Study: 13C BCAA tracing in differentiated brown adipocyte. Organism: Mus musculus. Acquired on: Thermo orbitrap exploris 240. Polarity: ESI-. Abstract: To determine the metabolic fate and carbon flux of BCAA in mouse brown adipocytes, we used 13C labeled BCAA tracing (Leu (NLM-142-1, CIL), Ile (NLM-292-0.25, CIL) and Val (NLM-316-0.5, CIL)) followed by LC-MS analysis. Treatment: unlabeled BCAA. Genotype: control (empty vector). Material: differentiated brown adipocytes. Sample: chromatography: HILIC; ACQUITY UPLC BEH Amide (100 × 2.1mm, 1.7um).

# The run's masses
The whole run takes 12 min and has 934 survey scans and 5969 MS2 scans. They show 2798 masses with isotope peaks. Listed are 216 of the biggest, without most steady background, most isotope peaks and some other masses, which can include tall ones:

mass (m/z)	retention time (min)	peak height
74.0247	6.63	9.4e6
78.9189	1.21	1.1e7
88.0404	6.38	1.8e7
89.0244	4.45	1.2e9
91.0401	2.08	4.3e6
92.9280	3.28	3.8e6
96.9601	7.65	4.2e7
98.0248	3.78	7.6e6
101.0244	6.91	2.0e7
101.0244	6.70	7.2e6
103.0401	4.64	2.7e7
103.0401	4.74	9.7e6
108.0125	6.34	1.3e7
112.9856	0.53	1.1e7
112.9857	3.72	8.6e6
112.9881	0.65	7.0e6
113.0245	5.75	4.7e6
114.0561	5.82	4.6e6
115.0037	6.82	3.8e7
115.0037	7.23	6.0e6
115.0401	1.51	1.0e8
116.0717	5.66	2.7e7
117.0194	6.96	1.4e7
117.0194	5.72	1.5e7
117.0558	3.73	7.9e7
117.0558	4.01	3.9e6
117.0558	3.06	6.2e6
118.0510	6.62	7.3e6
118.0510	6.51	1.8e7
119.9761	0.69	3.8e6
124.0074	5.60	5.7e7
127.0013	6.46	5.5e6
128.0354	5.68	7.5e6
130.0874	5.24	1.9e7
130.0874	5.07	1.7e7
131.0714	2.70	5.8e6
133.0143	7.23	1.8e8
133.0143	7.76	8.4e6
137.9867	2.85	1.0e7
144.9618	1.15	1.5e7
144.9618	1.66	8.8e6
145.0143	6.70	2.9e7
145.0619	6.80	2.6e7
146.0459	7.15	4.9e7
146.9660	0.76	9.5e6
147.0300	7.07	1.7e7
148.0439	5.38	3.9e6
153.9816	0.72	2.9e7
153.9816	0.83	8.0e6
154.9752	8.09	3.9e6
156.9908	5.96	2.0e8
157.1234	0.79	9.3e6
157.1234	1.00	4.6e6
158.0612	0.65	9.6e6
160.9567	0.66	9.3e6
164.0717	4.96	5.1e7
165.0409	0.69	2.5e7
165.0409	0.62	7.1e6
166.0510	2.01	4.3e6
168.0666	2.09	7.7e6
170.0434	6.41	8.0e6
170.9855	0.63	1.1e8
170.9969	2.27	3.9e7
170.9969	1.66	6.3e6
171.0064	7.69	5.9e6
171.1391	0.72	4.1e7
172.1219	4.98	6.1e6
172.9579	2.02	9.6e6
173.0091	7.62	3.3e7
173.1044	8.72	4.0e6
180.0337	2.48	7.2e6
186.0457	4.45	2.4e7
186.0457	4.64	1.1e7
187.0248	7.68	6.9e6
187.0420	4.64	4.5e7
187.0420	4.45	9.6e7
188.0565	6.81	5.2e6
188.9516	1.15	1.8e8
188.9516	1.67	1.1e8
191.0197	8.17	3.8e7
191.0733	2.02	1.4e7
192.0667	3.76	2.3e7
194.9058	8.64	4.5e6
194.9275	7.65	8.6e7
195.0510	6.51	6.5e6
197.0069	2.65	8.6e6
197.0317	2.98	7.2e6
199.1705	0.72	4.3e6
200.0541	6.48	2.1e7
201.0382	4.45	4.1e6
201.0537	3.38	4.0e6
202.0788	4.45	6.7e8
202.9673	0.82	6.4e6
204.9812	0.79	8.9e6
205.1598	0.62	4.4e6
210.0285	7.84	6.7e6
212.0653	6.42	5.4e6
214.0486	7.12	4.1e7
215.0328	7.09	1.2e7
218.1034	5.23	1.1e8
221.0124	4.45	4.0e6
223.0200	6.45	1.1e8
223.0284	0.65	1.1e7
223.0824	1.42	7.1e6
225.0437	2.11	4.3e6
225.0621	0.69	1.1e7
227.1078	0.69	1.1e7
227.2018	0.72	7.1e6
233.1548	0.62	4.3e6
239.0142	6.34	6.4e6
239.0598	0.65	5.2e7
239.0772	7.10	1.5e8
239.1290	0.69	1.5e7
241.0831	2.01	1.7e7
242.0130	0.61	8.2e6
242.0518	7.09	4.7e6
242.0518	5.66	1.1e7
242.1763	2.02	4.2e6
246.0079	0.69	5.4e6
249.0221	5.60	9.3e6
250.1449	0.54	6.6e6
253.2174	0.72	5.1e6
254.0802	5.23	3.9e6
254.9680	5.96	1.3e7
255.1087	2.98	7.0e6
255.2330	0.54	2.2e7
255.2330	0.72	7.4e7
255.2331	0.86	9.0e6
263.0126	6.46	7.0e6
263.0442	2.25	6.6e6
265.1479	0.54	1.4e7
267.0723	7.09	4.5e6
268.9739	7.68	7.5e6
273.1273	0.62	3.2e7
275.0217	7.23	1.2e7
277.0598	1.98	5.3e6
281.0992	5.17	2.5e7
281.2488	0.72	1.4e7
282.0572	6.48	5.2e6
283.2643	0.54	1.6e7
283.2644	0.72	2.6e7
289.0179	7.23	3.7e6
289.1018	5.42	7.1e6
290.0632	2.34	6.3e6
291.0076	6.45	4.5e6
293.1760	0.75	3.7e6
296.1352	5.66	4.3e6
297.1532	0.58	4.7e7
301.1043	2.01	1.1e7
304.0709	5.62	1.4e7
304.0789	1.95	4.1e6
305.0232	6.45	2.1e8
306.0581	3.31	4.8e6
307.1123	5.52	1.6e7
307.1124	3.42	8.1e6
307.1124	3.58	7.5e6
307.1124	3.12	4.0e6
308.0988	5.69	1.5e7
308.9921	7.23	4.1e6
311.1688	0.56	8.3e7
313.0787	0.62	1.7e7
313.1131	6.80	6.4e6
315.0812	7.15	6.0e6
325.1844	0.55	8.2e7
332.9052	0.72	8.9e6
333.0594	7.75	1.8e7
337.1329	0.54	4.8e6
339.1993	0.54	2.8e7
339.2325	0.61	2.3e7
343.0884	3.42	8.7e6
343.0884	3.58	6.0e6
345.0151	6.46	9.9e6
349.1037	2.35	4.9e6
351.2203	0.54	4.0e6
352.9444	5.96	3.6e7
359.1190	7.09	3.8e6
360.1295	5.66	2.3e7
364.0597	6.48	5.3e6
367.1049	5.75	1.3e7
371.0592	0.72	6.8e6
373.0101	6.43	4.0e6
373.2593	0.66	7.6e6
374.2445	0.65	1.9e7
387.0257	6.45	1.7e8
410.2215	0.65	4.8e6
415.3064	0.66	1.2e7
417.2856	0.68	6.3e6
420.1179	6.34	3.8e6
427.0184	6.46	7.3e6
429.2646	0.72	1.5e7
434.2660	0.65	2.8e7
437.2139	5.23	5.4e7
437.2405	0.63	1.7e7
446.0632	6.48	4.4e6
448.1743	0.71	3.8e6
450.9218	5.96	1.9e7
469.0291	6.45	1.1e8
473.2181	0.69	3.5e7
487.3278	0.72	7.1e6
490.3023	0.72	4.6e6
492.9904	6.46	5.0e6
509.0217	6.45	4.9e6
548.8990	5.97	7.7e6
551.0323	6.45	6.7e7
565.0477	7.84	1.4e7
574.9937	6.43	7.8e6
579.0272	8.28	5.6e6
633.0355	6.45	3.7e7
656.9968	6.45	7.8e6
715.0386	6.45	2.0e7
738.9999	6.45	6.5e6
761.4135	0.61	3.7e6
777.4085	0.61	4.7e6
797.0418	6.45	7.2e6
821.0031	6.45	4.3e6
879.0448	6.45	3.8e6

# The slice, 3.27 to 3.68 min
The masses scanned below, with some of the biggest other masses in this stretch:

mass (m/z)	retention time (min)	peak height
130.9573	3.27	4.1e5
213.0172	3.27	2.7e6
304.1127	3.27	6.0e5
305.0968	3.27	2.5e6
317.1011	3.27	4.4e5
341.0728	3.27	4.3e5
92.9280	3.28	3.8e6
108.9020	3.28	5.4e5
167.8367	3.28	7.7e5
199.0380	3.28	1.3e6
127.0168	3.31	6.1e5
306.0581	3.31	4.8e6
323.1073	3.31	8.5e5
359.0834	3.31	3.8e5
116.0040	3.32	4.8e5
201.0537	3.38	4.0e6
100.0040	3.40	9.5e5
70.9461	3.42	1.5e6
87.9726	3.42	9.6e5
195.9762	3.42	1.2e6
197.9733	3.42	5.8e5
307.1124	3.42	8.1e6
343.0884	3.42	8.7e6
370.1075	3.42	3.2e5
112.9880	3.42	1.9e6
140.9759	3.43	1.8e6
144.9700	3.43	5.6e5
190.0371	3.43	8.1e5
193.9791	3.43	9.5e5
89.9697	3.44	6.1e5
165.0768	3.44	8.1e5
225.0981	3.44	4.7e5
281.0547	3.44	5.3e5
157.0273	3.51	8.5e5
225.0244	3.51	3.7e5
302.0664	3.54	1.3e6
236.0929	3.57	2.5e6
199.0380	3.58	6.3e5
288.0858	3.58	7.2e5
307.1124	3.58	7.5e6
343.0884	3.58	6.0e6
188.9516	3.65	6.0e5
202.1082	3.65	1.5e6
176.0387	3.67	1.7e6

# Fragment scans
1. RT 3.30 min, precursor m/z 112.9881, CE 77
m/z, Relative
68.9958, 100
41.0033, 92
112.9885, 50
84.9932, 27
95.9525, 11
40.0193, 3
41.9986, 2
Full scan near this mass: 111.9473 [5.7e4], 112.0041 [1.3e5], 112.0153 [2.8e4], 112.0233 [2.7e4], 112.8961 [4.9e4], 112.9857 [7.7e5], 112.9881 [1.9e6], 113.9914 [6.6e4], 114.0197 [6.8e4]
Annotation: Ion C4HO4-, likely [M-H]- of C4H2O4; structure open.
Peak formulas, by exact mass:
41.0033 C2HO- loss of C2O3
84.9932 C3HO3- loss of CO
112.9885 precursor
Structure candidates for C4H2O4 [M-H]-, most likely first:
1,4-dioxine-2,3-dione, O=c1occoc1=O 12%
O=C1C=C(O)OC1=O (in silico) 9%
4-hydroxyfuran-2,3-dione, O=C1OC=C(O)C1=O 9%
other 70%

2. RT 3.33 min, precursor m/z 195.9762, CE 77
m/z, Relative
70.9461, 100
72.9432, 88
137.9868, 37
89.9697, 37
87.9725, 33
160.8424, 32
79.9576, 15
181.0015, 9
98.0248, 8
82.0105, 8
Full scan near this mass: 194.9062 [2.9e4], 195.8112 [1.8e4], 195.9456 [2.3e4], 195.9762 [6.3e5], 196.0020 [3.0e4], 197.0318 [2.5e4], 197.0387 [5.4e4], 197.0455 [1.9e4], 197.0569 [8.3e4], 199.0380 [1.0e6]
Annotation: Reads as inorganic or metal-containing ion.

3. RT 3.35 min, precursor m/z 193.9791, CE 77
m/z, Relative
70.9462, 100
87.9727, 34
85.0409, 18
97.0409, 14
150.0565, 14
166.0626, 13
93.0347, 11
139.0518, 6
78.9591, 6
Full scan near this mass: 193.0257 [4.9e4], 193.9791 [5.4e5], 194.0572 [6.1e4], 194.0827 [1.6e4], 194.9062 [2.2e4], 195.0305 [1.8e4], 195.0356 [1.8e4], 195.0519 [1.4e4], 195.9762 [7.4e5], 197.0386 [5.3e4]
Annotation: Formula: undetermined. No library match.

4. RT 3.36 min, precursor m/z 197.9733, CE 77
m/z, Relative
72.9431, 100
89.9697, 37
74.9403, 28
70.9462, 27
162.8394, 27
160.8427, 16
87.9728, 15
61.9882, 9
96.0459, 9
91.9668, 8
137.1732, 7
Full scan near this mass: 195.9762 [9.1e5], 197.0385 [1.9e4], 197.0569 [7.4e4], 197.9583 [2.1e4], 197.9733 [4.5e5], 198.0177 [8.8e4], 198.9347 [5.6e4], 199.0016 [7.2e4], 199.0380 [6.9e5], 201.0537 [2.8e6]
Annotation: Reads as inorganic or metal-containing ion.

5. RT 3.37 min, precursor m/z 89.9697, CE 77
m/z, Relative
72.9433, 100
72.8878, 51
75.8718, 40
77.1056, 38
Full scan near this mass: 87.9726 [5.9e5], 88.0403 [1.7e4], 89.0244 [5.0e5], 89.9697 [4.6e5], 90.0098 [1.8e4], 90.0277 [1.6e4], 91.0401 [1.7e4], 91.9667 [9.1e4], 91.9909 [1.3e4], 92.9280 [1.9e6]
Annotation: Reads as inorganic or metal-containing ion.

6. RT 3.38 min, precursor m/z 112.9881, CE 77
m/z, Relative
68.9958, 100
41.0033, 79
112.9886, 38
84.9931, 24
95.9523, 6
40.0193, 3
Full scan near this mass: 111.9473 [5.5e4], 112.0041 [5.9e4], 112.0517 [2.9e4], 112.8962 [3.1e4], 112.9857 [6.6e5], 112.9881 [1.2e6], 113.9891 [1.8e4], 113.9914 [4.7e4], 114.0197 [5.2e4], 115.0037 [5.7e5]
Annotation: Ion C4HO4-, likely [M-H]- of C4H2O4; structure open.
Peak formulas, by exact mass:
41.0033 C2HO- loss of C2O3
84.9931 C3HO3- loss of CO
112.9886 precursor
Structure candidates for C4H2O4 [M-H]-, most likely first:
1,4-dioxine-2,3-dione, O=c1occoc1=O 12%
O=C1C=C(O)OC1=O (in silico) 9%
4-hydroxyfuran-2,3-dione, O=C1OC=C(O)C1=O 9%
other 70%

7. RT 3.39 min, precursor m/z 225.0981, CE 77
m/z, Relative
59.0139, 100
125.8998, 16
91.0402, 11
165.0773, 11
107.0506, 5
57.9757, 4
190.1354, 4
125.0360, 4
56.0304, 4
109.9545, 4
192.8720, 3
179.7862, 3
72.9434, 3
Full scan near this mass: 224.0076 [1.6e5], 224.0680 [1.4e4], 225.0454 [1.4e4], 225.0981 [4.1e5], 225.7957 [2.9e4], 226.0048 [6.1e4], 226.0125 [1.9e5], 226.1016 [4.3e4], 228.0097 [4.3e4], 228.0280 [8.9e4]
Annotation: Composition C8H17O7-; not identified further. A better scan would help confirm this.
Peak formulas, by exact mass:
59.0139 C2H3O2-
91.0402 C3H7O3-
107.0506 C7H7O-
165.0773 C6H13O5- loss of C2H4O2
Structure candidates for C6H14O5 [M+CH3COO]-, most likely first:
Diglycerol, OCC(O)COCC(O)CO 32%
2-(2,3-dihydroxypropoxy)propane-1,3-diol, OCC(O)COC(CO)CO 4%
2-(1,3-dihydroxypropan-2-yloxy)propane-1,3-diol, OCC(CO)OC(CO)CO 3%
other 61%

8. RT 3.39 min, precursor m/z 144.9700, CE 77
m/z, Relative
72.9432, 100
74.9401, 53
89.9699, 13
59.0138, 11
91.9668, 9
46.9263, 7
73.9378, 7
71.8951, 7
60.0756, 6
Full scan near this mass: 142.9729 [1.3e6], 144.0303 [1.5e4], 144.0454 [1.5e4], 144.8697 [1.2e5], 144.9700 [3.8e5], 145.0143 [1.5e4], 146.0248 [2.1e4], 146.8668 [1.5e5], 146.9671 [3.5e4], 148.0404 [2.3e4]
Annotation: Reads as inorganic or metal-containing ion.

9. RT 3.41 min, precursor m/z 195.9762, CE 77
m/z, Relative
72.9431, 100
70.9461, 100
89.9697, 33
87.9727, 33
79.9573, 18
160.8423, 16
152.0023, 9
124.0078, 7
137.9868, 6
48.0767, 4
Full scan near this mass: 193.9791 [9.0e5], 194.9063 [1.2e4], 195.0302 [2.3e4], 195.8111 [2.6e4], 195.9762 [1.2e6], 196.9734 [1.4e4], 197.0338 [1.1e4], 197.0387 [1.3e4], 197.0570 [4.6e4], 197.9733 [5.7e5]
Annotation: Reads as inorganic or metal-containing ion.

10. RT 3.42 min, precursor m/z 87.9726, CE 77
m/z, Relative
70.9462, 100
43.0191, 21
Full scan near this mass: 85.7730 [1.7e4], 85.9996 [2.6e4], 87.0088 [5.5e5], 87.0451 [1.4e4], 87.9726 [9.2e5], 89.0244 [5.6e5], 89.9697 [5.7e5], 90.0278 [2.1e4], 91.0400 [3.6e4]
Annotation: Reads as inorganic or metal-containing ion. A better scan would help confirm this.

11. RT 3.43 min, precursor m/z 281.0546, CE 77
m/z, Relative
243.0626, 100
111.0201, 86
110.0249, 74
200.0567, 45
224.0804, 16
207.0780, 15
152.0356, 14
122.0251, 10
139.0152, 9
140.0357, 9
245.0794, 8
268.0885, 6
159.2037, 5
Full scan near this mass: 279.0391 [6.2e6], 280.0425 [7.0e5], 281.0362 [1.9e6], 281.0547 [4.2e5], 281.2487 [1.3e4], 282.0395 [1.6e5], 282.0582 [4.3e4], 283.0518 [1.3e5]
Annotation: By mass alone: 140.0357 C6H6NO3-, 139.0152 C5H3N2O3-, 111.0201 C4H3N2O2-, 110.0249 C5H4NO2-. Formula: undetermined. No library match. The spectrum may be mixed.

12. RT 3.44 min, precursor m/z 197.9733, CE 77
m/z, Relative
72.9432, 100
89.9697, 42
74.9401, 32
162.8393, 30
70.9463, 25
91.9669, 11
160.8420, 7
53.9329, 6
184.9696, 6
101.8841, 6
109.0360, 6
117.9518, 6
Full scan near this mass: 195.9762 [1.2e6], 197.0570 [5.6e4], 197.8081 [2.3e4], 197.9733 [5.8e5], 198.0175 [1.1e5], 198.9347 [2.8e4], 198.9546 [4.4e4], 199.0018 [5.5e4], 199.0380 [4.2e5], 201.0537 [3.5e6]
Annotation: Reads as inorganic or metal-containing ion.

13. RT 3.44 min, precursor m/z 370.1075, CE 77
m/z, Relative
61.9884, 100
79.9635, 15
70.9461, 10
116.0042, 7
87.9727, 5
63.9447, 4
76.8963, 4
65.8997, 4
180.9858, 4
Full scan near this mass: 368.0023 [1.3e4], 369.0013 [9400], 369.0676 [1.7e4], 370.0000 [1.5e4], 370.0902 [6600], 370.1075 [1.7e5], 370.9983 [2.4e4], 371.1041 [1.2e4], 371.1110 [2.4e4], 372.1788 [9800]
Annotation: Ion formula probably C15H20N3O6S-. A better scan would help confirm this.

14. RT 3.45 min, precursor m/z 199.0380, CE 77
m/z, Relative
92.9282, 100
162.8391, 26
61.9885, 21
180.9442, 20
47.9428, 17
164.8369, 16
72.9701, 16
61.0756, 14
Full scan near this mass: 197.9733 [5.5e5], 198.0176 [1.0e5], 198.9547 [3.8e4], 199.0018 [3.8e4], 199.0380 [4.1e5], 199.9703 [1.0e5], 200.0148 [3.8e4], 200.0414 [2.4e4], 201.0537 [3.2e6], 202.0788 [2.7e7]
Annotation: Reads as inorganic or metal-containing ion.

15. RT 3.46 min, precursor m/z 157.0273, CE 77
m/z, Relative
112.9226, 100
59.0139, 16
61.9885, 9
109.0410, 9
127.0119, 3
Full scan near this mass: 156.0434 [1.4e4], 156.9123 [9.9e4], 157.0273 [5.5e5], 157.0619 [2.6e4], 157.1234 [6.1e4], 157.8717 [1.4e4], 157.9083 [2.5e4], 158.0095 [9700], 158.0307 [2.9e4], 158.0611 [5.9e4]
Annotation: Reads as inorganic or metal-containing ion. A better scan would help confirm this.

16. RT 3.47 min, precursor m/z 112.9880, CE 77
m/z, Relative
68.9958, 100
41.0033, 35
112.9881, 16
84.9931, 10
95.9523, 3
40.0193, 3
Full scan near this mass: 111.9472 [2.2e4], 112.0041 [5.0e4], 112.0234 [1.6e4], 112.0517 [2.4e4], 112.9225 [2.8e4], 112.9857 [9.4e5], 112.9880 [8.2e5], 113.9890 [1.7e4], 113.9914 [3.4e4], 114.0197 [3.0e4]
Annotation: Ion C4HO4-, likely [M-H]- of C4H2O4; structure open. The spectrum may be mixed.

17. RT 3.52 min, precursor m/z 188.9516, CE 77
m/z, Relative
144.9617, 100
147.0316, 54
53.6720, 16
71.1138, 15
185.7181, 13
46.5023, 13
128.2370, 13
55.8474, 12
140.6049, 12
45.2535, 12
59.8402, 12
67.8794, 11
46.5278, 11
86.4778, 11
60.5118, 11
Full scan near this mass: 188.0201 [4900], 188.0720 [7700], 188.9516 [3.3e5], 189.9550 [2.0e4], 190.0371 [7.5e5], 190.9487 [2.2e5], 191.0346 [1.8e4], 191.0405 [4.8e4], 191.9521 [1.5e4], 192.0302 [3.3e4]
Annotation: Ion C7H3Cl2O2-, likely [M-H]- of C7H4Cl2O2; structure open. Much of the strong signal is not assigned to this ion.

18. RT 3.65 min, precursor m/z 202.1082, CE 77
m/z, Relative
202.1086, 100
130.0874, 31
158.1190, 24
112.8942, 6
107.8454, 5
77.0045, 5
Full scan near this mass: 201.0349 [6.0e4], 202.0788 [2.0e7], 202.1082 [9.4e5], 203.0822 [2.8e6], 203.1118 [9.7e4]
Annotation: Ion C9H16NO4-, likely [M-H]- of C9H17NO4; structure open. The spectrum may be mixed.
Peak formulas, by exact mass:
130.0874 C6H12NO2- loss of C3H4O2
158.1190 C8H16NO2- loss of CO2
202.1086 precursor
Structure candidates for C9H17NO4 [M-H]-, most likely first:
N-Lactoyl-leucine (N-Lac-Leu), CC(C)CC(NC(=O)C(C)O)C(=O)O 16%
other 84%

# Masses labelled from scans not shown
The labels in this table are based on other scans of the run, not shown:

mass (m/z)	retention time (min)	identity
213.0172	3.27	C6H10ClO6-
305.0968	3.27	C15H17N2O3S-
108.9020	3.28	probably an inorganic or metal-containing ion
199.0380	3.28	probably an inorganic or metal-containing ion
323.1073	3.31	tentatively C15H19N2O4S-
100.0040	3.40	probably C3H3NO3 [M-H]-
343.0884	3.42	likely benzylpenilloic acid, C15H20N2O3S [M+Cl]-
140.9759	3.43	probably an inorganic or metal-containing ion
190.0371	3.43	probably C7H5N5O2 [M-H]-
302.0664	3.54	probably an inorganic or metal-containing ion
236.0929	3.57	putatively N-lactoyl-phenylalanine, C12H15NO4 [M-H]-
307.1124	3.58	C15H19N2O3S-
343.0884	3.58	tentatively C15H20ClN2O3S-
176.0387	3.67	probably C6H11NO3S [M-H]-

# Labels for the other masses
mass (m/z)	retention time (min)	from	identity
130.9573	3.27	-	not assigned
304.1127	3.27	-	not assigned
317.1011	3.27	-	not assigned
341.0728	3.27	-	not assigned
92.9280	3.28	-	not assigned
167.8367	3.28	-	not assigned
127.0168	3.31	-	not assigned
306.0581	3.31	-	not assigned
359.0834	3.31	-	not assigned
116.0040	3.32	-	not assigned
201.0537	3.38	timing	probably [M+Cl]- of the molecule that gives 225.0981 (C6H14O5)
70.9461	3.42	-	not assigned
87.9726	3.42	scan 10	probably an inorganic or metal-containing ion
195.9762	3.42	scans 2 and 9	probably an inorganic or metal-containing ion
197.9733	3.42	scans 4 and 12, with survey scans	probably an isotope peak of 195.9762
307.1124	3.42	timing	probably [M-H]- of the molecule that gives 343.0884 (likely benzylpenilloic acid)
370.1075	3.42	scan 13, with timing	probably [M+NO3]- of the molecule that gives 343.0884 (likely benzylpenilloic acid)
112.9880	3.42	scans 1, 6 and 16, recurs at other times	probably C4H2O4 [M-H]- (perhaps background, or a peak's tail)
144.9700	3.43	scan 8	probably an inorganic or metal-containing ion
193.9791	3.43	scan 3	not assigned
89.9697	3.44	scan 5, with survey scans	probably an isotope peak of 87.9726
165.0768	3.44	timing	probably [M-H]- of the molecule that gives 225.0981 (C6H14O5)
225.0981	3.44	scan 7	probably C8H17O7-, which with 165.0768 and 201.0537 fits [M+CH3COO]- of C6H14O5
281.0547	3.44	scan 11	not assigned
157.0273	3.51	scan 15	probably an inorganic or metal-containing ion
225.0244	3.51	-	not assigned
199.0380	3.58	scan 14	probably an inorganic or metal-containing ion
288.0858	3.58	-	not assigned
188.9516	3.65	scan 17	probably C7H4Cl2O2 [M-H]- (the spectrum may be mixed)
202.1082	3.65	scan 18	probably C9H17NO4 [M-H]- (the spectrum may be mixed)

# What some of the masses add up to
- At 3.42 min, 3 masses probably come from one molecule, likely benzylpenilloic acid (C15H20N2O3S): 343.0884 [M+Cl]-, 307.1124 [M-H]- and 370.1075 [M+NO3]-.
- At 3.44 min, 3 masses probably come from one molecule, C6H14O5: 225.0981 [M+CH3COO]-, 165.0768 [M-H]- and 201.0537 [M+Cl]-.